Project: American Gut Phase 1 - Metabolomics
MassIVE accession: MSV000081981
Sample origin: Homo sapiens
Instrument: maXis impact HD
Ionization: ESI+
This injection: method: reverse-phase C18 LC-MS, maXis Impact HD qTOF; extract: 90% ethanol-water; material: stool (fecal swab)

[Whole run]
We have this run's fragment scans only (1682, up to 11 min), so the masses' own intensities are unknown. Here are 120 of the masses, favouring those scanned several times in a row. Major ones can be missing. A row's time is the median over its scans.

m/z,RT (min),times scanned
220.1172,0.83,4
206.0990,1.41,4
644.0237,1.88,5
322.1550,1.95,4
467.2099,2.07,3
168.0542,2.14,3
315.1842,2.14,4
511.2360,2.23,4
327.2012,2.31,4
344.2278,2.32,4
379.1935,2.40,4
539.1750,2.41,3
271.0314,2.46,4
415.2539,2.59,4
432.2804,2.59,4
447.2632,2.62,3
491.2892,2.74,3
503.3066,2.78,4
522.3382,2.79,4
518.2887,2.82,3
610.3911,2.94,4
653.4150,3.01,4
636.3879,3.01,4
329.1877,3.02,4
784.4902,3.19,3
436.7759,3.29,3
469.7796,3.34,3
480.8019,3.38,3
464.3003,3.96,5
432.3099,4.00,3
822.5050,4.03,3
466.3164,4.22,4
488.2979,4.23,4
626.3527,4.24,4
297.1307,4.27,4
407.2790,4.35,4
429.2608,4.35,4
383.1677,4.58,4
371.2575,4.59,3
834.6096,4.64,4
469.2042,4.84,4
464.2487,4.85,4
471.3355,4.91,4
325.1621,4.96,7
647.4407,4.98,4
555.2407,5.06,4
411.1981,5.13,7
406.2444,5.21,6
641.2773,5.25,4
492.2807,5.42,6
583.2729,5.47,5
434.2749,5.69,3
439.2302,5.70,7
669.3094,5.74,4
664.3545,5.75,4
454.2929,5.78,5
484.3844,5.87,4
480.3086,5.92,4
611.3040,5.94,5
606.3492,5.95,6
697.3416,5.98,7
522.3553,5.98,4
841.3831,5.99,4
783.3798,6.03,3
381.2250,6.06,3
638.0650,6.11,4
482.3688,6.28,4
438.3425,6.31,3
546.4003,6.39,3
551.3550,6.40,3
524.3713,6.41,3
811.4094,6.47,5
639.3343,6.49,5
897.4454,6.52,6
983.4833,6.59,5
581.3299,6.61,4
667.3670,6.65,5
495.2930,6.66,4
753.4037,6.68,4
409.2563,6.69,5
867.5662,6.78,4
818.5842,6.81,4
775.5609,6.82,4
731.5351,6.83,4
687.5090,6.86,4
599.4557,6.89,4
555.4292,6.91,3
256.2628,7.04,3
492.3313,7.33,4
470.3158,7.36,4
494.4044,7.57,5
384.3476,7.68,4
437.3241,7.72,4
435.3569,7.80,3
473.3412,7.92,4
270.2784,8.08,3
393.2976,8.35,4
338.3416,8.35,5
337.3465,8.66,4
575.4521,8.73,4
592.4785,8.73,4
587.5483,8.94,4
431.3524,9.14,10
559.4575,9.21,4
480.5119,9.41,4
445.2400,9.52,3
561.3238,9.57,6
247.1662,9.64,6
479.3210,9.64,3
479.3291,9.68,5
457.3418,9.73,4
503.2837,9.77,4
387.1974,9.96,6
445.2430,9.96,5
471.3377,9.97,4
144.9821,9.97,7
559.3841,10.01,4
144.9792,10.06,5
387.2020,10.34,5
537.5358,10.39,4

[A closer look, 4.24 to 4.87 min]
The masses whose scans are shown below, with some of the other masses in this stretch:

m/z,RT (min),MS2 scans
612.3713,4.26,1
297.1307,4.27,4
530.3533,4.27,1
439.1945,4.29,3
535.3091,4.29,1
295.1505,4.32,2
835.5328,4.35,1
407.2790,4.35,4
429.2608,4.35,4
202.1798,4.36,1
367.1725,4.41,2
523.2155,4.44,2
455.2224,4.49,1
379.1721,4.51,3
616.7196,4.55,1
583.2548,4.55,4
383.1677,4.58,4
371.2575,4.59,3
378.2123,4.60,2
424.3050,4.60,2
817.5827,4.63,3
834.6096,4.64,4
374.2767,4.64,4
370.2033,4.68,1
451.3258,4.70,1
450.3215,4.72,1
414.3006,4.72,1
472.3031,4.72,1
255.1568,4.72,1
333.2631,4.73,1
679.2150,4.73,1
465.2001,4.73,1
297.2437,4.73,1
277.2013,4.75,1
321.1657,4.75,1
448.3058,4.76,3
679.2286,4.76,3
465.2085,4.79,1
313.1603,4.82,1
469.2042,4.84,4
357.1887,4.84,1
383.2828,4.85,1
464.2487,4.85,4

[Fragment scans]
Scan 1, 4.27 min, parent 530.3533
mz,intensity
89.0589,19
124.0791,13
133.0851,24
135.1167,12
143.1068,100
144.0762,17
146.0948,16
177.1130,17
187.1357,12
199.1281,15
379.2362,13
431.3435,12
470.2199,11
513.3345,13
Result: Ion formula probably C24H52NO11+. A better scan would help confirm this.

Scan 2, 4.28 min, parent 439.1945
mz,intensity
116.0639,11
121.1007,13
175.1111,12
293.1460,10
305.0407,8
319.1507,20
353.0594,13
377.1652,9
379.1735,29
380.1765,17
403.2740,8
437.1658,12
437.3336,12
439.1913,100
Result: Ion formula probably C20H32NaO9+. A better scan would help confirm this.

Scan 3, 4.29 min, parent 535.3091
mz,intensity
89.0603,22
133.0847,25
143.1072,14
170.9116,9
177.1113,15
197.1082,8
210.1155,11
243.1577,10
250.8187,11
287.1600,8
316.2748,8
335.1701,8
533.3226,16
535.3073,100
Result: Ion formula probably C24H48NaO11+. This ion alone may not settle the call.

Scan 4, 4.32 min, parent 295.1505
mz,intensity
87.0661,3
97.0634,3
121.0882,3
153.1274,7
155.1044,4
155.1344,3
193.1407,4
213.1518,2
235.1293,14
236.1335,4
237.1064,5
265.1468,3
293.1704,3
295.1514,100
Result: Ion formula probably C14H24NaO5+. A better scan would help confirm this.

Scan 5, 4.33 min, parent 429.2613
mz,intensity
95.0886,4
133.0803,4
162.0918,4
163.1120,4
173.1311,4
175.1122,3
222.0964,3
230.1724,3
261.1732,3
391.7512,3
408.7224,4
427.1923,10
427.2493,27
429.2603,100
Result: Composition C24H38NaO5+; not identified further. A better scan would help confirm this.

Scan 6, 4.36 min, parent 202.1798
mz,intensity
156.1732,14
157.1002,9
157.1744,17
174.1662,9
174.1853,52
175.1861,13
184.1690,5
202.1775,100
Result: Neutral losses: CO to 174.1853, CH2O2 to 156.1732. Low-mass fragments fit 174.1853 C10H24NO+. No formula scored well. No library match.

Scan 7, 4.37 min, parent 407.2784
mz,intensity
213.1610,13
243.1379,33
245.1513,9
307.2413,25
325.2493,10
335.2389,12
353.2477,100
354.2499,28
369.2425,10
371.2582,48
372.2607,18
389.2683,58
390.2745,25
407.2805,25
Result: [M+H]+ of C24H38O5; best candidate, uncertain: 3-alpha-7-beta-12-keto, CC(CCC(=O)O)C1CCC2C3C(O)CC4CC(O)CCC4(C)C3CC(=O)C12C. Class: Steroids and steroid derivatives.
Assigned peaks: 307.2413 C23H31+; 353.2477 C24H33O2+ loss of 3 H2O; 371.2582 C24H35O3+ loss of 2 H2O; 389.2683 C24H37O4+ loss of H2O; 407.2805 precursor
Candidates for C24H38O5 [M+H]+, with the chance of each: 3-alpha-7-beta-12-keto, CC(CCC(=O)O)C1CCC2C3C(O)CC4CC(O)CCC4(C)C3CC(=O)C12C 0.57; 3alpha,12beta-Dihydroxy-11-oxo-5beta-cholan-24-oic Acid, CC(CCC(=O)O)C1CCC2C3CCC4CC(O)CCC4(C)C3C(=O)C(O)C12C 0.05; CC(CCC(=O)O)C1CC(=O)C2C3CCC4CC(O)CCC4(C)C3CC(O)C12C 0.04; not listed 0.34

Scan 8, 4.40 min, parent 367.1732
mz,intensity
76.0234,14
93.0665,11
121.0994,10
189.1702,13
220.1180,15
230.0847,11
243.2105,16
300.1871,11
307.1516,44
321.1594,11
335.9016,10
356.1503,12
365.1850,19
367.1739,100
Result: Ion formula probably C17H28NaO7+. A better scan would help confirm this.

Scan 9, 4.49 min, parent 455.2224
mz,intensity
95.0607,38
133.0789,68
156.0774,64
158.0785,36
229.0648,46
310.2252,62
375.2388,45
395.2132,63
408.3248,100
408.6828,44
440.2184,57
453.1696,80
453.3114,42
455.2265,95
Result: Low-mass fragments fit 95.0607 C5H7N2+. No formula scored well. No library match.

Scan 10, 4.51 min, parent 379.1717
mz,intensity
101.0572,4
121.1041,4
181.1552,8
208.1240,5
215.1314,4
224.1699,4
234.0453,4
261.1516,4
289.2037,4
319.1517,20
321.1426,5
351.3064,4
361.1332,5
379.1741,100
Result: Composition C18H28NaO7+; not identified further. A better scan would help confirm this.

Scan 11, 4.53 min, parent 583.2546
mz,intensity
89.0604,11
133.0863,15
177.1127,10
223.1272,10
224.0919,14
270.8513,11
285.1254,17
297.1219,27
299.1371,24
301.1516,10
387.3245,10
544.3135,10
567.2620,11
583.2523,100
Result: Ion formula probably C33H35N4O6+.
Assigned peaks: 223.1272 C8H19N2O5+; 224.0919 C11H14NO4+; 297.1219 C17H17N2O3+; 299.1371 C17H19N2O3+; 583.2523 precursor

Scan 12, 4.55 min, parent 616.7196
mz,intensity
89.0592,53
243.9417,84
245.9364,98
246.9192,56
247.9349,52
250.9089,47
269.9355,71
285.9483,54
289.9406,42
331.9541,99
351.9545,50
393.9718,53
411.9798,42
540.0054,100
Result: Reads as inorganic or metal-containing ion.

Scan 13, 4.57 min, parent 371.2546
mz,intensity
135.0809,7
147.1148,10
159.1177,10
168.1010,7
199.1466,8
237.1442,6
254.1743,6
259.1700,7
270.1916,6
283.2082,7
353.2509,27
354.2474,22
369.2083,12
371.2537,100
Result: Ion formula probably C22H36NaO3+. A better scan would help confirm this.

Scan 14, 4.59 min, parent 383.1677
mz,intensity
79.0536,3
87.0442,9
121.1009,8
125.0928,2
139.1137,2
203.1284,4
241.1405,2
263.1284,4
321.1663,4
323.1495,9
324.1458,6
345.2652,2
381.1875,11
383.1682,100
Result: Ion formula probably C17H28NaO8+.
Assigned peaks: 79.0536 C6H7+; 87.0442 C4H7O2+; 121.1009 C9H13+; 125.0928 C6H14NaO+; 203.1284 C10H19O4+; 241.1405 C11H22NaO4+; 263.1284 C15H19O4+; 321.1663 C16H26NaO5+ loss of CH2O3; 323.1495 C17H23O6+; 383.1682 precursor

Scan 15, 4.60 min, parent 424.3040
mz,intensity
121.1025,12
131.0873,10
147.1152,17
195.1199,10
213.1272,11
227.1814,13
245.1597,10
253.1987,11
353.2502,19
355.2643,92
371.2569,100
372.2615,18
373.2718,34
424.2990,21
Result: Composition C24H42NO5+; not identified further.

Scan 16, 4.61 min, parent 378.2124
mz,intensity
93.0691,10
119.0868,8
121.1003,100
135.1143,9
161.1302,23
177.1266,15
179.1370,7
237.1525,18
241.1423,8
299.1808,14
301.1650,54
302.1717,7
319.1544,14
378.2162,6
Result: Ion formula probably C17H32NO8+. A better scan would help confirm this.
Assigned peaks: 93.0691 C7H9+; 121.1003 C9H13+; 177.1266 C12H17O+; 241.1423 C13H21O4+; 301.1650 C15H25O6+ loss of C2H7NO2

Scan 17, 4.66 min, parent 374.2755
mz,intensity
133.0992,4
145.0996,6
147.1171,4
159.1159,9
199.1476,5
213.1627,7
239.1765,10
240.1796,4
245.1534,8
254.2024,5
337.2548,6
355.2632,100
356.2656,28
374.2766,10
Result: Ion formula probably C24H37O3+. What was isolated is the M+1 isotope of that ion.

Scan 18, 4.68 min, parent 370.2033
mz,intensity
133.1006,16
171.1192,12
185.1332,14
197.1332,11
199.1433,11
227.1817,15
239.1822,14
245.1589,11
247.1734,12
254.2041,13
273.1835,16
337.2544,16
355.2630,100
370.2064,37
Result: Ion formula probably C22H28NO4+. A better scan would help confirm this. Much of the strong signal is not assigned to this ion.

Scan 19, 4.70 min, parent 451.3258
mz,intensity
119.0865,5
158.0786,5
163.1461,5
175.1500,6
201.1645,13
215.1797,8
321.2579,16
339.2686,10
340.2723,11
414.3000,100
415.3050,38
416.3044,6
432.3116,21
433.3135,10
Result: [M+H]+ of C26H43NO5: Glycoursodeoxycholic acid, CC(CCC(=O)NCC(=O)O)C1CCC2C3C(O)CC4CC(O)CCC4(C)C3CCC12C, or an isomer much like it. Class: Steroids and steroid derivatives. What was isolated is the M+1 isotope of that ion.

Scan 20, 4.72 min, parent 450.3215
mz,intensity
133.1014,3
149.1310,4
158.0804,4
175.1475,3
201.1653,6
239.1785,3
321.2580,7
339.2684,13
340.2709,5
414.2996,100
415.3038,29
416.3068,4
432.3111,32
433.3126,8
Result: Glycoursodeoxycholic acid, C26H43NO5, [M+H]+, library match (level 2). SMILES CC(CCC(=O)NCC(=O)O)C1CCC2C3C(O)CC4CC(O)CCC4(C)C3CCC12C. Belongs to Lipids and lipid-like molecules / Steroids and steroid derivatives.
Assigned peaks: 158.0804 C7H12NO3+ from *C(C)CCC(=O)NCC(=O)O; 175.1475 C13H19+; 239.1785 C18H23+; 321.2580 C24H33+; 339.2684 C24H35O+; 414.2996 C26H40NO3+ loss of 2 H2O; 432.3111 C26H42NO4+ loss of H2O

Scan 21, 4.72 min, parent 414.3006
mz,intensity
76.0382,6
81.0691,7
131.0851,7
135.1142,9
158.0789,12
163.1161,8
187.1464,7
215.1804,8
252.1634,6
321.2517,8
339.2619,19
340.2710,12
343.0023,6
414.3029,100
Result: Low-mass fragments fit 131.0851 C10H11+, 81.0691 C6H9+, 76.0382 C2H6NO2+. No formula scored well. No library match.

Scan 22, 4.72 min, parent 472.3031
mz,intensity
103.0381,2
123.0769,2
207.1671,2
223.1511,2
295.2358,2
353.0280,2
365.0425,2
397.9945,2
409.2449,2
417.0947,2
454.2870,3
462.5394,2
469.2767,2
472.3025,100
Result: Comes out with scan 20, and together they fit one molecule, C26H43NO5, as [M+H]+ there and [M+Na]+ here. The ion is then C26H43NNaO5+.

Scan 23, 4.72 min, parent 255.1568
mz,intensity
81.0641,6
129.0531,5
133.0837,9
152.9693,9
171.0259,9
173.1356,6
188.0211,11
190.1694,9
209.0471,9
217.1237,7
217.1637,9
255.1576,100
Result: Ion formula probably C12H24NaO4+. A better scan would help confirm this.

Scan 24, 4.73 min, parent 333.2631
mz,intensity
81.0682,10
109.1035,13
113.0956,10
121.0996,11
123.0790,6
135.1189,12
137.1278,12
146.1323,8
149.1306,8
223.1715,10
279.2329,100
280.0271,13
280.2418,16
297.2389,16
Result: C18H37O5+; most likely C18H36O5 as [M+H]+. No structure assigned. Class: Fatty Acyls. A better scan would help confirm this.
Assigned peaks: 113.0956 C7H13O+; 279.2329 C18H31O2+ loss of 3 H2O

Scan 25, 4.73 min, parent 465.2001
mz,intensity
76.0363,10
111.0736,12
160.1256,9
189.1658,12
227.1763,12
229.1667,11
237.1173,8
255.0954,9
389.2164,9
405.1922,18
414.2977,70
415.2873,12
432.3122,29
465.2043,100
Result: No formula scored well. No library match.

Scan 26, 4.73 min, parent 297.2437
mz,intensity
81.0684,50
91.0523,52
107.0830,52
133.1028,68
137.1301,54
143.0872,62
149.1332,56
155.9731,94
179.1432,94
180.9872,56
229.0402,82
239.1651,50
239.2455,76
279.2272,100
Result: Composition C18H33O3+; not identified further. A better scan would help confirm this. Much of the strong signal is not assigned to this ion.

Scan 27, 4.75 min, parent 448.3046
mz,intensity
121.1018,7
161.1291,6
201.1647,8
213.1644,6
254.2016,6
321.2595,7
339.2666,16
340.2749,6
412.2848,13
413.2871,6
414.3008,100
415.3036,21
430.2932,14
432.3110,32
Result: Composition C26H42NO5+; not identified further.

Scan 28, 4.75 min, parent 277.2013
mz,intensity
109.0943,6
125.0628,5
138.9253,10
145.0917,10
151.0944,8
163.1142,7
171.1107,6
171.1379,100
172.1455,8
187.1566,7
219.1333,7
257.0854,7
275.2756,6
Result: Ion formula probably C14H29O5+. A better scan would help confirm this.
Assigned peaks: 171.1379 C10H19O2+

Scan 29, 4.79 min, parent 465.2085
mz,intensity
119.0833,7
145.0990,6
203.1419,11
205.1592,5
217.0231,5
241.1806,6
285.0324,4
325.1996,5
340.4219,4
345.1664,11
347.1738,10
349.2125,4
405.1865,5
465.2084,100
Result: Ion formula probably C22H34NaO9+. A better scan would help confirm this.

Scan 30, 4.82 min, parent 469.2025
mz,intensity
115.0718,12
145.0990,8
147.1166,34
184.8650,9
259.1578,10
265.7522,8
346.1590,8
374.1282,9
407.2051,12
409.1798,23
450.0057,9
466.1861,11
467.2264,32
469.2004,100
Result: Ion formula probably C21H34NaO10+. A better scan would help confirm this.

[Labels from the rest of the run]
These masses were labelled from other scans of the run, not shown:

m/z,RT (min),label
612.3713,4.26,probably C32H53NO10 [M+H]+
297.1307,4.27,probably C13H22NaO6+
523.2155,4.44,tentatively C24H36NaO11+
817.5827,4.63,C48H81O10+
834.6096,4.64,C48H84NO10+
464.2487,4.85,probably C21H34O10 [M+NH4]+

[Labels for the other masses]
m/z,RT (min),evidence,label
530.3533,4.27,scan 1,tentatively C24H52NO11+
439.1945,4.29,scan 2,tentatively C20H32NaO9+
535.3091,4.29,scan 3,tentatively C24H48NaO11+
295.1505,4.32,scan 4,tentatively C14H24NaO5+
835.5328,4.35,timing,probably [2M+Na]+ of the molecule that gives 407.2790 (tentatively 3-alpha-7-beta-12-keto)
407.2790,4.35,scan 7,"tentatively 3-alpha-7-beta-12-keto, C24H38O5 [M+H]+"
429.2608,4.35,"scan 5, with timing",probably [M+Na]+ of the molecule that gives 407.2790 (tentatively 3-alpha-7-beta-12-keto)
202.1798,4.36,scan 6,unlabelled
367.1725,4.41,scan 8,tentatively C17H28NaO7+
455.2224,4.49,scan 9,unlabelled
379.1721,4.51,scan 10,probably C18H28NaO7+
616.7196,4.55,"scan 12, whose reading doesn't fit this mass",unlabelled
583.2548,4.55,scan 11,tentatively C33H35N4O6+
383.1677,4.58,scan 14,tentatively C17H28NaO8+
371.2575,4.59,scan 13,tentatively C22H36NaO3+
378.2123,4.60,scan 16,tentatively C17H32NO8+
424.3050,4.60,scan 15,probably C24H42NO5+
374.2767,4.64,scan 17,perhaps an isotope peak of C24H37O3+
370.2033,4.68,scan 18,tentatively C22H28NO4+ (the spectrum may be mixed)
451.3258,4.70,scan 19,perhaps an isotope peak of C26H44NO5+
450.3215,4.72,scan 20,"putatively Glycoursodeoxycholic acid, C26H43NO5 [M+H]+"
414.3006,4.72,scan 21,unlabelled
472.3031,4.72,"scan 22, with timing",probably [M+Na]+ of the molecule that gives 450.3215 (putatively Glycoursodeoxycholic acid)
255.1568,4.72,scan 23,tentatively C12H24NaO4+
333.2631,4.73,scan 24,probably C18H36O5 [M+H]+
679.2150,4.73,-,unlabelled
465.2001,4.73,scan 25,unlabelled
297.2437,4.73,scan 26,probably C18H33O3+ (the spectrum may be mixed)
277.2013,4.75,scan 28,tentatively C14H29O5+
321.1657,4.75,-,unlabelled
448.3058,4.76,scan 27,probably C26H42NO5+
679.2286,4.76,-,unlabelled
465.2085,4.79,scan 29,tentatively C22H34NaO9+
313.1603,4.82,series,"probably an ethoxylated polymer, one of a series with steps of C2H4O"
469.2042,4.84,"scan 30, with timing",probably [M+Na]+ of the molecule that gives 464.2487 (C21H34O10)
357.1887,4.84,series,"probably an ethoxylated polymer, one of a series with steps of C2H4O"
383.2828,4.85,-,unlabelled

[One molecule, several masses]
- At 4.35 min, 3 masses probably come from one molecule, tentatively 3-alpha-7-beta-12-keto (C24H38O5): 407.2790 [M+H]+, 429.2608 [M+Na]+ and 835.5328 [2M+Na]+.
- At 4.72 min, 2 masses probably come from one molecule, putatively Glycoursodeoxycholic acid (C26H43NO5): 450.3215 [M+H]+ and 472.3031 [M+Na]+.
- At 4.85 min, 2 masses probably come from one molecule, C21H34O10: 464.2487 [M+NH4]+ and 469.2042 [M+Na]+.